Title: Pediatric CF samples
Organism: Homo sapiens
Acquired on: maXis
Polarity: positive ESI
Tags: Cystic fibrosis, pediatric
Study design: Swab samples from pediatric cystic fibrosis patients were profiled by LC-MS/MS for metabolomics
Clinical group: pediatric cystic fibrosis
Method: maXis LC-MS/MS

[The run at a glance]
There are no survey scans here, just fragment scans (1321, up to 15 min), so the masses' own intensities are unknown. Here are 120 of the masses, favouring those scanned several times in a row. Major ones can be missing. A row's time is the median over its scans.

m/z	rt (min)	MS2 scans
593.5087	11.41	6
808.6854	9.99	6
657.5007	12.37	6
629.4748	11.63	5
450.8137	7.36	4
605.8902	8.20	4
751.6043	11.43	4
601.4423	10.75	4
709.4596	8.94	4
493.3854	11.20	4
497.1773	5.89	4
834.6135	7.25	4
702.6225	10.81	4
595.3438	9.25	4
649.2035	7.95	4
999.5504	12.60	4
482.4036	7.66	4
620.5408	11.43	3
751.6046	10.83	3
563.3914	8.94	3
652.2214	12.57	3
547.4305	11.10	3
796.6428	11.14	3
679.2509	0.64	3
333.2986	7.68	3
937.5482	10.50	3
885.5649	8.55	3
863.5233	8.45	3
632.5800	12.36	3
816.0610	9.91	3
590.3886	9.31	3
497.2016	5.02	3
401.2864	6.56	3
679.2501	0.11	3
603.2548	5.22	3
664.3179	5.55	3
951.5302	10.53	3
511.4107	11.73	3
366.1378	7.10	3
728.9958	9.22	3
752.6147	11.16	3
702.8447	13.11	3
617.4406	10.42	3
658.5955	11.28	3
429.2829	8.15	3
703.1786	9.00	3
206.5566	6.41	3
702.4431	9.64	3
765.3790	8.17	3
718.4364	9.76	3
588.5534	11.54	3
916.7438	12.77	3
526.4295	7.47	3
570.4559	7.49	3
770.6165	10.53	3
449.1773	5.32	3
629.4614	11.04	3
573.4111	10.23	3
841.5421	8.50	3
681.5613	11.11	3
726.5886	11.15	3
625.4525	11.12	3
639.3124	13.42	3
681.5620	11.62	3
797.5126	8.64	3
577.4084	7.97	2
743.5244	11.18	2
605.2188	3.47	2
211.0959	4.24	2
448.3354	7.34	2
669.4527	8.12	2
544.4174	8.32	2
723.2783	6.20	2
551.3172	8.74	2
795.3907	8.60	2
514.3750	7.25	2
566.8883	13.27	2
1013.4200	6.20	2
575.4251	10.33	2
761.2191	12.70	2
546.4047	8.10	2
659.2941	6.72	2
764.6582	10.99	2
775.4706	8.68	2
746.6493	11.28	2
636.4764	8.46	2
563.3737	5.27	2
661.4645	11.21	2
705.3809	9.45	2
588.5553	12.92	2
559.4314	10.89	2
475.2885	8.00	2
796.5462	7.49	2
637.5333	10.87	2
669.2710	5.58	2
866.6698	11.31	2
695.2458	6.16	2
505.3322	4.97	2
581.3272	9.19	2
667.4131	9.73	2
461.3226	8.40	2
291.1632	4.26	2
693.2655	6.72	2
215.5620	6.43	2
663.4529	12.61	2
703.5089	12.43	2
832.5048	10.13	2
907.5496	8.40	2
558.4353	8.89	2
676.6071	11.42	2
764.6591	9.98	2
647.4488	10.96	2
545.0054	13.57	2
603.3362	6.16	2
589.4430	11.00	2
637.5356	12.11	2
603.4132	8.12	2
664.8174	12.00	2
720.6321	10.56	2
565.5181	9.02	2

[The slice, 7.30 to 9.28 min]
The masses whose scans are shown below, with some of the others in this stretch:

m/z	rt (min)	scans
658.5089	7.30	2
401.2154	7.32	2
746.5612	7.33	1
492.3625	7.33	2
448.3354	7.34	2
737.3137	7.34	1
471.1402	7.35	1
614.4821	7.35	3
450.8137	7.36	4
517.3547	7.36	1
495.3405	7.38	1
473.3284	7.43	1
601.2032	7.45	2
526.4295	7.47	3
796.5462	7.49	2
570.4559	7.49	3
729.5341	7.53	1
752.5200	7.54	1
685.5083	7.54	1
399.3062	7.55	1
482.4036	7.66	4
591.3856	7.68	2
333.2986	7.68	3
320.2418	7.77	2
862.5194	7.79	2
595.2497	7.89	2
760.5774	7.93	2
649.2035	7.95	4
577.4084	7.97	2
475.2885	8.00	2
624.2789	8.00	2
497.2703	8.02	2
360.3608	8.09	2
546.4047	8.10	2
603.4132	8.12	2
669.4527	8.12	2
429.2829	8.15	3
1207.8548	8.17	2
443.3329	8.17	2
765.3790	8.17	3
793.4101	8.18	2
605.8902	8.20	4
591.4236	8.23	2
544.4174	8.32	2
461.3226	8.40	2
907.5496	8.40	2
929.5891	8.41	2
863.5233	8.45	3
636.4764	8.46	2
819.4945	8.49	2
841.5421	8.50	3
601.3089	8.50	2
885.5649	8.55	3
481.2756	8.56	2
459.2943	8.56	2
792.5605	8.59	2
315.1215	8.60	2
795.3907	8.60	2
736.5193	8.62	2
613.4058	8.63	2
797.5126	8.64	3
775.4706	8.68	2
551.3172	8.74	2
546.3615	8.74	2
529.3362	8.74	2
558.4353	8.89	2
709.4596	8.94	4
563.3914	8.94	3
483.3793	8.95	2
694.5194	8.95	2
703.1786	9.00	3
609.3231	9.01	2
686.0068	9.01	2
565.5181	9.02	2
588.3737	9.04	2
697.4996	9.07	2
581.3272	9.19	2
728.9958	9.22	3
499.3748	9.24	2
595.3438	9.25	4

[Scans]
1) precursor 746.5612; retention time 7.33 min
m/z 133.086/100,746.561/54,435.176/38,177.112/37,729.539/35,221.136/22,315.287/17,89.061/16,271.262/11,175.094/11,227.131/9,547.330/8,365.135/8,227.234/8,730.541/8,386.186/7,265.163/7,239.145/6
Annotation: Likely formula C37H76O13 ([M+NH4]+, ion C37H80NO13+). A better scan would help confirm this.
Peak formulas, by exact mass: 133.086 C6H13O3+; 177.112 C8H17O4+; 265.163 C12H25O6+; 271.262 C17H35O2+; 315.287 C19H39O3+; 547.330 C24H51O13+; 746.561 C37H80NO13+ (precursor)
Chance of each structure for C37H76O13 [M+NH4]+: CCCCCCCCCCCCCOCCOCCOCCOCCOCCOCCOCCOCCOCCOCCOCCOCCO (0.11); something else (0.89)

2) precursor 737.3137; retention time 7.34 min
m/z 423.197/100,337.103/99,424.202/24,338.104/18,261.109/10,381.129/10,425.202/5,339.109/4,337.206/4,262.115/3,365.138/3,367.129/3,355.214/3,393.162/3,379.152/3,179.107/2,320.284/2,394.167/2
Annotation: No formula scored well. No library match.

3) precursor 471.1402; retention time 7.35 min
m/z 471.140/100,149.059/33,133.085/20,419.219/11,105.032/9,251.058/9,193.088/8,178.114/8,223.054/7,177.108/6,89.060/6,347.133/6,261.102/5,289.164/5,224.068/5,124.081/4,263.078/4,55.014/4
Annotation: Tentative composition C23H28KO8+. A better scan would help confirm this.

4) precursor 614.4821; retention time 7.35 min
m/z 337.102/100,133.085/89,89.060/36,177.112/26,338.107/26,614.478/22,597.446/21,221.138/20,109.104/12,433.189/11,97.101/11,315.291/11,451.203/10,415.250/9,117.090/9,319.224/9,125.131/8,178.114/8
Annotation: Likely formula C31H64O10 ([M+NH4]+, ion C31H68NO10+).
Peak formulas, by exact mass: 89.060 C4H9O2+; 97.101 C7H13+; 125.131 C9H17+; 133.085 C6H13O3+; 177.112 C8H17O4+; 221.138 C10H21O5+; 315.291 C22H37N+•; 614.478 C31H68NO10+ (precursor)

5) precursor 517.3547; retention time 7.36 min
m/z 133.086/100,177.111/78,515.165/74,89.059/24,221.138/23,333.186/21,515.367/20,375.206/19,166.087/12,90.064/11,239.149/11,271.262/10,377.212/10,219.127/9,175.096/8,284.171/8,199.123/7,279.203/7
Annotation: Low-mass fragments fit 133.086 C6H13O3+, 89.059 C4H9O2+. Often a marker: 133.086 (polyethylene glycol unit), 89.059 (polyethylene glycol unit); isomers are possible. No formula scored well. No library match.

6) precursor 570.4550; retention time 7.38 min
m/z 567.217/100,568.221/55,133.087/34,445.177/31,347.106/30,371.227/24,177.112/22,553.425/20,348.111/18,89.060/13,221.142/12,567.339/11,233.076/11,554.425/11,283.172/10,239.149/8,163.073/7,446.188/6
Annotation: Tentative composition C29H64NO9+. A better scan would help confirm this. Much of the strong signal is not assigned to this ion.

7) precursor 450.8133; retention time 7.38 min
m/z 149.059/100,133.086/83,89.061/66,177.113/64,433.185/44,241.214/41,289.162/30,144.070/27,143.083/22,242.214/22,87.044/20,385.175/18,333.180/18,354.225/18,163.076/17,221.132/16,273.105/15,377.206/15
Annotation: Low-mass fragments fit 133.086 C6H13O3+, 87.044 C4H7O2+. Often a marker: 133.086 (polyethylene glycol unit); isomers are possible. No formula scored well. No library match.

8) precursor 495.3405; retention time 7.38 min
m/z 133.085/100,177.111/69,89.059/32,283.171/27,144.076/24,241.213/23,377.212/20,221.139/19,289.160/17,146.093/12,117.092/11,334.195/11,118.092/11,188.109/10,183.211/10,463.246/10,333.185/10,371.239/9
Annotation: Low-mass fragments fit 144.076 C5H10N3O2+, 89.059 C4H9O2+. Often a marker: 89.059 (polyethylene glycol unit); isomers are possible. No formula scored well. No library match.

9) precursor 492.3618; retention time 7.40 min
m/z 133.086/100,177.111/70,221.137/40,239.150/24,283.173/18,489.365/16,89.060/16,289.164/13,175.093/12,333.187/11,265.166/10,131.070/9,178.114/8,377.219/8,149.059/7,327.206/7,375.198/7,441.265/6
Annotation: Low-mass fragments fit 133.086 C6H13O3+, 131.070 C6H11O3+, 89.060 C4H9O2+. Often a marker: 133.086 (polyethylene glycol unit), 89.060 (polyethylene glycol unit); isomers are possible. No formula scored well. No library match.

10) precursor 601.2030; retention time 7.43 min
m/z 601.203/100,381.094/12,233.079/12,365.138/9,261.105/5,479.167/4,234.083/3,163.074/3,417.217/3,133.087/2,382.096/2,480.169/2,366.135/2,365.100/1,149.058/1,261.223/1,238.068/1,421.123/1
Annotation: Tentative composition C32H34NaO10+. A better scan would help confirm this.
Peak formulas, by exact mass: 149.058 C7H10NaO2+; 163.074 C10H11O2+; 233.079 C13H13O4+; 365.138 C22H21O5+; 381.094 C19H18NaO7+; 417.217 C29H30NaO+; 421.123 C22H22NaO7+; 601.203 C32H34NaO10+ (precursor)

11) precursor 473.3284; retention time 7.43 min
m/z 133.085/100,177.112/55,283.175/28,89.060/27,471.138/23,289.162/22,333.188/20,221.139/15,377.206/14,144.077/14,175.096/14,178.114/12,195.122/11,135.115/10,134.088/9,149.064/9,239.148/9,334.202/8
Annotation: Low-mass fragments fit 89.060 C4H9O2+. Often a marker: 89.060 (polyethylene glycol unit); isomers are possible. No formula scored well. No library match.

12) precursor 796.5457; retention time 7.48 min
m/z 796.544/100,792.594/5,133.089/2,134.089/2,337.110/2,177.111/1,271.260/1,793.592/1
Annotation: Tentative composition C44H79NO9P+. A better scan would help confirm this.

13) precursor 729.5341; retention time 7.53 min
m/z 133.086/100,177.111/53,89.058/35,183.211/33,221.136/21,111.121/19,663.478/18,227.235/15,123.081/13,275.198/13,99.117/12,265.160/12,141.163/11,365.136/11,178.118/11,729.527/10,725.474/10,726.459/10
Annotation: Likely formula C37H76O13 ([M+H]+, ion C37H77O13+).
Peak formulas, by exact mass: 99.117 C7H15+; 123.081 C8H11O+; 133.086 C6H13O3+; 141.163 C10H21+; 177.111 C8H17O4+; 183.211 C13H27+; 227.235 C15H31O+; 729.527 C37H77O13+ (precursor)
Chance of each structure for C37H76O13 [M+H]+: CCCCCCCCCCCCCOCCOCCOCCOCCOCCOCCOCCOCCOCCOCCOCCOCCO (0.18); something else (0.82)

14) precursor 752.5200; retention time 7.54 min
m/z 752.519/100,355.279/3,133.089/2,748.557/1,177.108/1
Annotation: Tentative composition C42H75NO8P+. A better scan would help confirm this.

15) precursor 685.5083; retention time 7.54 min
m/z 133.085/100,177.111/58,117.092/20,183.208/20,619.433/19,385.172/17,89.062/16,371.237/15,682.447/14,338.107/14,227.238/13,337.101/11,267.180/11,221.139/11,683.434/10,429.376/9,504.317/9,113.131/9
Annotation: Tentative composition C35H73O12+.
Peak formulas, by exact mass: 133.085 C6H13O3+; 177.111 C8H17O4+; 221.139 C10H21O5+; 267.180 C12H27O6+
Chance of each structure for C35H72O12 [M+H]+: CCCCCCCCCCCCCOCCOCCOCCOCCOCCOCCOCCOCCOCCOCCOCCO (0.14); CC(C)CCCCCCCCCCOCCOCCOCCOCCOCCOCCOCCOCCOCCOCCOCCO (0.06); something else (0.80)

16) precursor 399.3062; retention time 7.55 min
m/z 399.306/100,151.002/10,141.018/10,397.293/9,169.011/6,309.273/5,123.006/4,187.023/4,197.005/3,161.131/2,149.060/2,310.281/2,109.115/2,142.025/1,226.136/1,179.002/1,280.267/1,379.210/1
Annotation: Low-mass fragments fit 161.131 C12H17+, 141.018 C6H5O4+. No formula scored well. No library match.

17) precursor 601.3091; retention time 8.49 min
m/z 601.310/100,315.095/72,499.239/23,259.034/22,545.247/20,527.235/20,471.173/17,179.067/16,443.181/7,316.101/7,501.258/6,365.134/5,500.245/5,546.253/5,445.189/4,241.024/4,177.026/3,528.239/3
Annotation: Likely formula C28H51O10P ([M+Na]+, ion C28H51NaO10P+).
Peak formulas, by exact mass: 179.067 C8H12NaO3+; 259.034 C8H13NaO6P+; 315.095 C12H21NaO6P+; 443.181 C19H33NaO8P+; 471.173 C20H33NaO9P+; 527.235 C24H41NaO9P+ loss of C4H10O; 545.247 C24H43NaO10P+ loss of C4H8; 601.310 C28H51NaO10P+ (precursor)

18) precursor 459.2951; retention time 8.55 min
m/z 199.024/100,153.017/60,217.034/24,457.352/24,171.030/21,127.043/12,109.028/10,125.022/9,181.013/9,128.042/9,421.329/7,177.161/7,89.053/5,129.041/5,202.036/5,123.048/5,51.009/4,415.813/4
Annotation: Ion formula C24H43O8+; adduct and structure open. A better scan would help confirm this.
Peak formulas, by exact mass: 109.028 C6H5O2+; 125.022 C6H5O3+; 181.013 C8H5O5+; 199.024 C8H7O6+; 217.034 C8H9O7+
Chance of each structure for C24H42O8 [M+H]+: tetratert-butyl butane-1,2,3,4-tetracarboxylate, CC(C)(C)OC(=O)CC(C(=O)OC(C)(C)C)C(CC(=O)OC(C)(C)C)C(=O)OC(C)(C)C (0.06); tetratert-butyl butane-1,1,4,4-tetracarboxylate, CC(C)(C)OC(=O)C(CCC(C(=O)OC(C)(C)C)C(=O)OC(C)(C)C)C(=O)OC(C)(C)C (0.05); something else (0.89)

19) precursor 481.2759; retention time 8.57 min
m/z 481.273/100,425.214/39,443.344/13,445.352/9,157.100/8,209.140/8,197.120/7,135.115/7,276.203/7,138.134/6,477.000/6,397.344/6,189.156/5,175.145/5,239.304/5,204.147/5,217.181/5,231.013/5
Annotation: Tentative composition C24H42NaO8+. This ion alone may not settle the call.

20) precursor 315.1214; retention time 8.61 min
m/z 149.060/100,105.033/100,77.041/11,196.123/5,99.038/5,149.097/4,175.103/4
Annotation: Likely Diethylene glycol dibenzoate, O=C(OCCOCCOC(=O)c1ccccc1)c1ccccc1 or a close isomer (C18H18O5, [M+H]+).
Peak formulas, by exact mass: 105.033 C7H5O+; 149.060 C9H9O2+
Chance of each structure for C18H18O5 [M+H]+: Diethylene glycol dibenzoate, O=C(OCCOCCOC(=O)c1ccccc1)c1ccccc1 (0.48); something else (0.52)

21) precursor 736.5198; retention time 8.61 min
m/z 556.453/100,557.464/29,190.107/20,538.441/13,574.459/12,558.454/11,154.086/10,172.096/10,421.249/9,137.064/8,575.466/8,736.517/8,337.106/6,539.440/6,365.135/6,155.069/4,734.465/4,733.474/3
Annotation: Likely formula C38H73NO12 ([M+H]+, ion C38H74NO12+).
Peak formulas, by exact mass: 154.086 C8H12NO2+; 155.069 C8H11O3+; 172.096 C8H14NO3+; 190.107 C8H16NO4+; 556.453 C32H62NO6+; 574.459 C36H62O5+•; 575.466 C36H63O5+; 736.517 C38H74NO12+ (precursor)
Chance of each structure for C38H73NO12 [M+H]+: CCCCCCCCCCCCCCCCCCCCCCC(O)C(=O)NC(COC1OC(CO)C(O)C(O)C1O)C(O)C(O)CCCC(=O)O (in silico) (0.13); something else (0.87)

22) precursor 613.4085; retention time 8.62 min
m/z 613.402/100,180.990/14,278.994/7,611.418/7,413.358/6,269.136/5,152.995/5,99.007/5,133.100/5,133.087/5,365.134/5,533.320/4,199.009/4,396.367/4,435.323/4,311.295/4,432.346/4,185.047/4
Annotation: Low-mass fragments fit 133.100 C10H13+, 99.007 C4H3O3+. No formula scored well. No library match.

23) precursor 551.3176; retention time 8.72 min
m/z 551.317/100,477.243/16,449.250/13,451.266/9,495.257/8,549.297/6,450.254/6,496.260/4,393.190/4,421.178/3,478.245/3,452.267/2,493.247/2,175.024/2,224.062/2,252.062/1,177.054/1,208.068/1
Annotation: Likely formula C28H48O9 ([M+Na]+, ion C28H48NaO9+). This ion alone may not settle the call.
Peak formulas, by exact mass: 175.024 C6H7O6+; 177.054 C10H9O3+; 477.243 C24H38NaO8+ loss of C4H10O; 495.257 C24H40NaO9+ loss of C4H8; 551.317 C28H48NaO9+ (precursor)

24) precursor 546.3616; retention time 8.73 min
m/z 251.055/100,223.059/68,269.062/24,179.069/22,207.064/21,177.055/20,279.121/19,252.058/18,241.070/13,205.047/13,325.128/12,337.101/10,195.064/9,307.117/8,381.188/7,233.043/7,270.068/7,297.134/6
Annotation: Comes out with scan 23, and together they fit one molecule, C28H48O9, as [M+Na]+ there and [M+NH4]+ here. That would make the ion C28H52NO9+.
Peak formulas, by exact mass: 177.055 C10H9O3+; 195.064 C10H11O4+; 207.064 C11H11O4+; 223.059 C11H11O5+; 233.043 C12H9O5+; 241.070 C11H13O6+; 251.055 C12H11O6+; 279.121 C15H19O5+

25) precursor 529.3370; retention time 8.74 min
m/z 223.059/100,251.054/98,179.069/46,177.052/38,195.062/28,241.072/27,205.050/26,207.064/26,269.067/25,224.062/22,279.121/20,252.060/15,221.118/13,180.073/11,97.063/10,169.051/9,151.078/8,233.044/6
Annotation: Elutes with scan 23, and together they fit one molecule, C28H48O9, as [M+Na]+ there and [M+H]+ here. The ion is then C28H49O9+.
Peak formulas, by exact mass: 179.069 C10H11O3+; 205.050 C11H9O4+; 207.064 C11H11O4+; 223.059 C11H11O5+; 233.044 C12H9O5+; 251.054 C12H11O6+; 279.121 C15H19O5+

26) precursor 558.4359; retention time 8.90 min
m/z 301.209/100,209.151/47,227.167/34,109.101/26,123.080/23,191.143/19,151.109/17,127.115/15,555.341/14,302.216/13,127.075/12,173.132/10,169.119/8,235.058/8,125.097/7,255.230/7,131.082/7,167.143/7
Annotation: Tentative composition C31H60NO7+. A better scan would help confirm this. Much of the strong signal is not assigned to this ion.

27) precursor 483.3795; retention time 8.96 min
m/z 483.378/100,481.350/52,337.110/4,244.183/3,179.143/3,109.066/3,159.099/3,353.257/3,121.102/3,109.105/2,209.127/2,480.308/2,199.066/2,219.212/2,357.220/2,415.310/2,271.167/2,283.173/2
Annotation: Tentative composition C30H52NaO3+. A better scan would help confirm this.

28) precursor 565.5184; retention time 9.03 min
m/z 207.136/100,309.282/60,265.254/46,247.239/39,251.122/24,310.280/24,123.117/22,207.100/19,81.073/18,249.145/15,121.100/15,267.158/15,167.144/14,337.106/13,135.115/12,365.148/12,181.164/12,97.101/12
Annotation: Tentative composition C36H69O4+. A better scan would help confirm this. Much of the strong signal is not assigned to this ion.

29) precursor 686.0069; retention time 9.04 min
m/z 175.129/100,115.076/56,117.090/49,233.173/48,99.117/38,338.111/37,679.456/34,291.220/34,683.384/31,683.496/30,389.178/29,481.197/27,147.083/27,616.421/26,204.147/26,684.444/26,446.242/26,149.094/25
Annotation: Low-mass fragments fit 115.076 C6H11O2+, 99.117 C7H15+. No formula scored well. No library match.

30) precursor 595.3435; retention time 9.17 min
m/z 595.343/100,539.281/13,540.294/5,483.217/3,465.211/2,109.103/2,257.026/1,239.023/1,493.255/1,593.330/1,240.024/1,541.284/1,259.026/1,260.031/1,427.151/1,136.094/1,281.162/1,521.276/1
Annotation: Precursor loses C4H8 to 539.281. No formula scored well. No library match.

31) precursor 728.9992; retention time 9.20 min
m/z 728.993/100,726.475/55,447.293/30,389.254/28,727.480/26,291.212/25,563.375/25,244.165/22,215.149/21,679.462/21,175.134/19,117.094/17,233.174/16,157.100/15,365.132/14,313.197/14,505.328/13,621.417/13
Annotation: Low-mass fragments fit 157.100 C12H13+. No formula scored well. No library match.

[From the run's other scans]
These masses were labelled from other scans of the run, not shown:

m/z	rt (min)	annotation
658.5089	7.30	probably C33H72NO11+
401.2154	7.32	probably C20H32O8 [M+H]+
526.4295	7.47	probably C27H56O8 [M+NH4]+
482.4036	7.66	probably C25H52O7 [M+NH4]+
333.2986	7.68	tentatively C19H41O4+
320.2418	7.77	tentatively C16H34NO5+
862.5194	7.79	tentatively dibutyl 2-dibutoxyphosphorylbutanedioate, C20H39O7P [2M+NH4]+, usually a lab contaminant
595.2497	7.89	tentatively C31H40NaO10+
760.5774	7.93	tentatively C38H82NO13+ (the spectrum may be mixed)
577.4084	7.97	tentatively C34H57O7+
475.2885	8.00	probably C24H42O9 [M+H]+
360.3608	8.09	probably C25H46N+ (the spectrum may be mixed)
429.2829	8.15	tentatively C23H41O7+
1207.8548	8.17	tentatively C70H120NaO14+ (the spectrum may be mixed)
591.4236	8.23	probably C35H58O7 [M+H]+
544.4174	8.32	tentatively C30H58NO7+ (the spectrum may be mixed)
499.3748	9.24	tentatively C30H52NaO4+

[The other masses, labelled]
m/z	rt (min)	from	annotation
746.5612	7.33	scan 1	probably C37H76O13 [M+NH4]+
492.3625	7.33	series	likely a PEG-type polymer or detergent, one of a series with steps of C2H4O
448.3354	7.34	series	likely a PEG-type polymer or detergent, one of a series with steps of C2H4O
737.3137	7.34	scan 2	not assigned
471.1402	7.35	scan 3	tentatively C23H28KO8+
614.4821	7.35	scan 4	probably C31H64O10 [M+NH4]+
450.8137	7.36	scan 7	not assigned
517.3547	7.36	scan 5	not assigned
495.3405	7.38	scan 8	not assigned
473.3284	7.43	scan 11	not assigned
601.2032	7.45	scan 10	tentatively C32H34NaO10+
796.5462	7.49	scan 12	tentatively C44H79NO9P+
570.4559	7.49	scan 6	tentatively C29H64NO9+ (the spectrum may be mixed)
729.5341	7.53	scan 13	probably C37H76O13 [M+H]+
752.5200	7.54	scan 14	tentatively C42H75NO8P+
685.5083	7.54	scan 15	tentatively C35H73O12+
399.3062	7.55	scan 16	not assigned
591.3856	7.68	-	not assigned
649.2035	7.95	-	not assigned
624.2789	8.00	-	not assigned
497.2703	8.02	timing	probably [M+Na]+ of the molecule that gives 475.2885 (C24H42O9)
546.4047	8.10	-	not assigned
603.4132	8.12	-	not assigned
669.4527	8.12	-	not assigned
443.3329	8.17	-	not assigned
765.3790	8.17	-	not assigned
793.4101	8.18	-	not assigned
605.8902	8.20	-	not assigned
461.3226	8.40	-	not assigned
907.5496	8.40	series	likely a PEG-type polymer or detergent, one of a series with steps of C2H4O
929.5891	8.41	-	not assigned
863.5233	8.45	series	likely a PEG-type polymer or detergent, one of a series with steps of C2H4O
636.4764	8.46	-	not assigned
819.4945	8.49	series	likely a PEG-type polymer or detergent, one of a series with steps of C2H4O
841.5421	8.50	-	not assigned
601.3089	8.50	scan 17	probably C28H51O10P [M+Na]+
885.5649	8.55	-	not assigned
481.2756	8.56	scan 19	tentatively C24H42NaO8+
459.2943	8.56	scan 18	probably C24H43O8+
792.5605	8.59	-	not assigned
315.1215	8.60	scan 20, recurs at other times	likely Diethylene glycol dibenzoate or an isomer, C18H18O5 [M+H]+, usually a lab contaminant (perhaps background, or a peak's tail)
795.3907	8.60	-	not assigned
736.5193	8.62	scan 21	probably C38H73NO12 [M+H]+
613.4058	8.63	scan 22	not assigned
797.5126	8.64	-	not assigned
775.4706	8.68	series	likely a PEG-type polymer or detergent, one of a series with steps of C2H4O
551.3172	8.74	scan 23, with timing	probably [M+Na]+ of the molecule that gives 546.3615 (C28H48O9)
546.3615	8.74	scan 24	probably C28H48O9 [M+NH4]+
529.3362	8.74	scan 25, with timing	probably [M+H]+ of the molecule that gives 546.3615 (C28H48O9)
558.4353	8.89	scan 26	tentatively C31H60NO7+ (the spectrum may be mixed)
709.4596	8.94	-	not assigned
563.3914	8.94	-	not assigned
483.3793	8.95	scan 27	tentatively C30H52NaO3+
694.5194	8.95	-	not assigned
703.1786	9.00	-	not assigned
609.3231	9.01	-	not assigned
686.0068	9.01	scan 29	not assigned
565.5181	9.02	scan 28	tentatively C36H69O4+ (the spectrum may be mixed)
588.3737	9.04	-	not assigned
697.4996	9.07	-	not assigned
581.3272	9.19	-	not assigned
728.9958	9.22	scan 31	not assigned
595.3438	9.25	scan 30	not assigned

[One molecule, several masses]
- At 8.00 min, 2 masses probably come from one molecule, C24H42O9: 475.2885 [M+H]+ and 497.2703 [M+Na]+.
- At 8.74 min, 3 masses probably come from one molecule, C28H48O9: 546.3615 [M+NH4]+, 529.3362 [M+H]+ and 551.3172 [M+Na]+.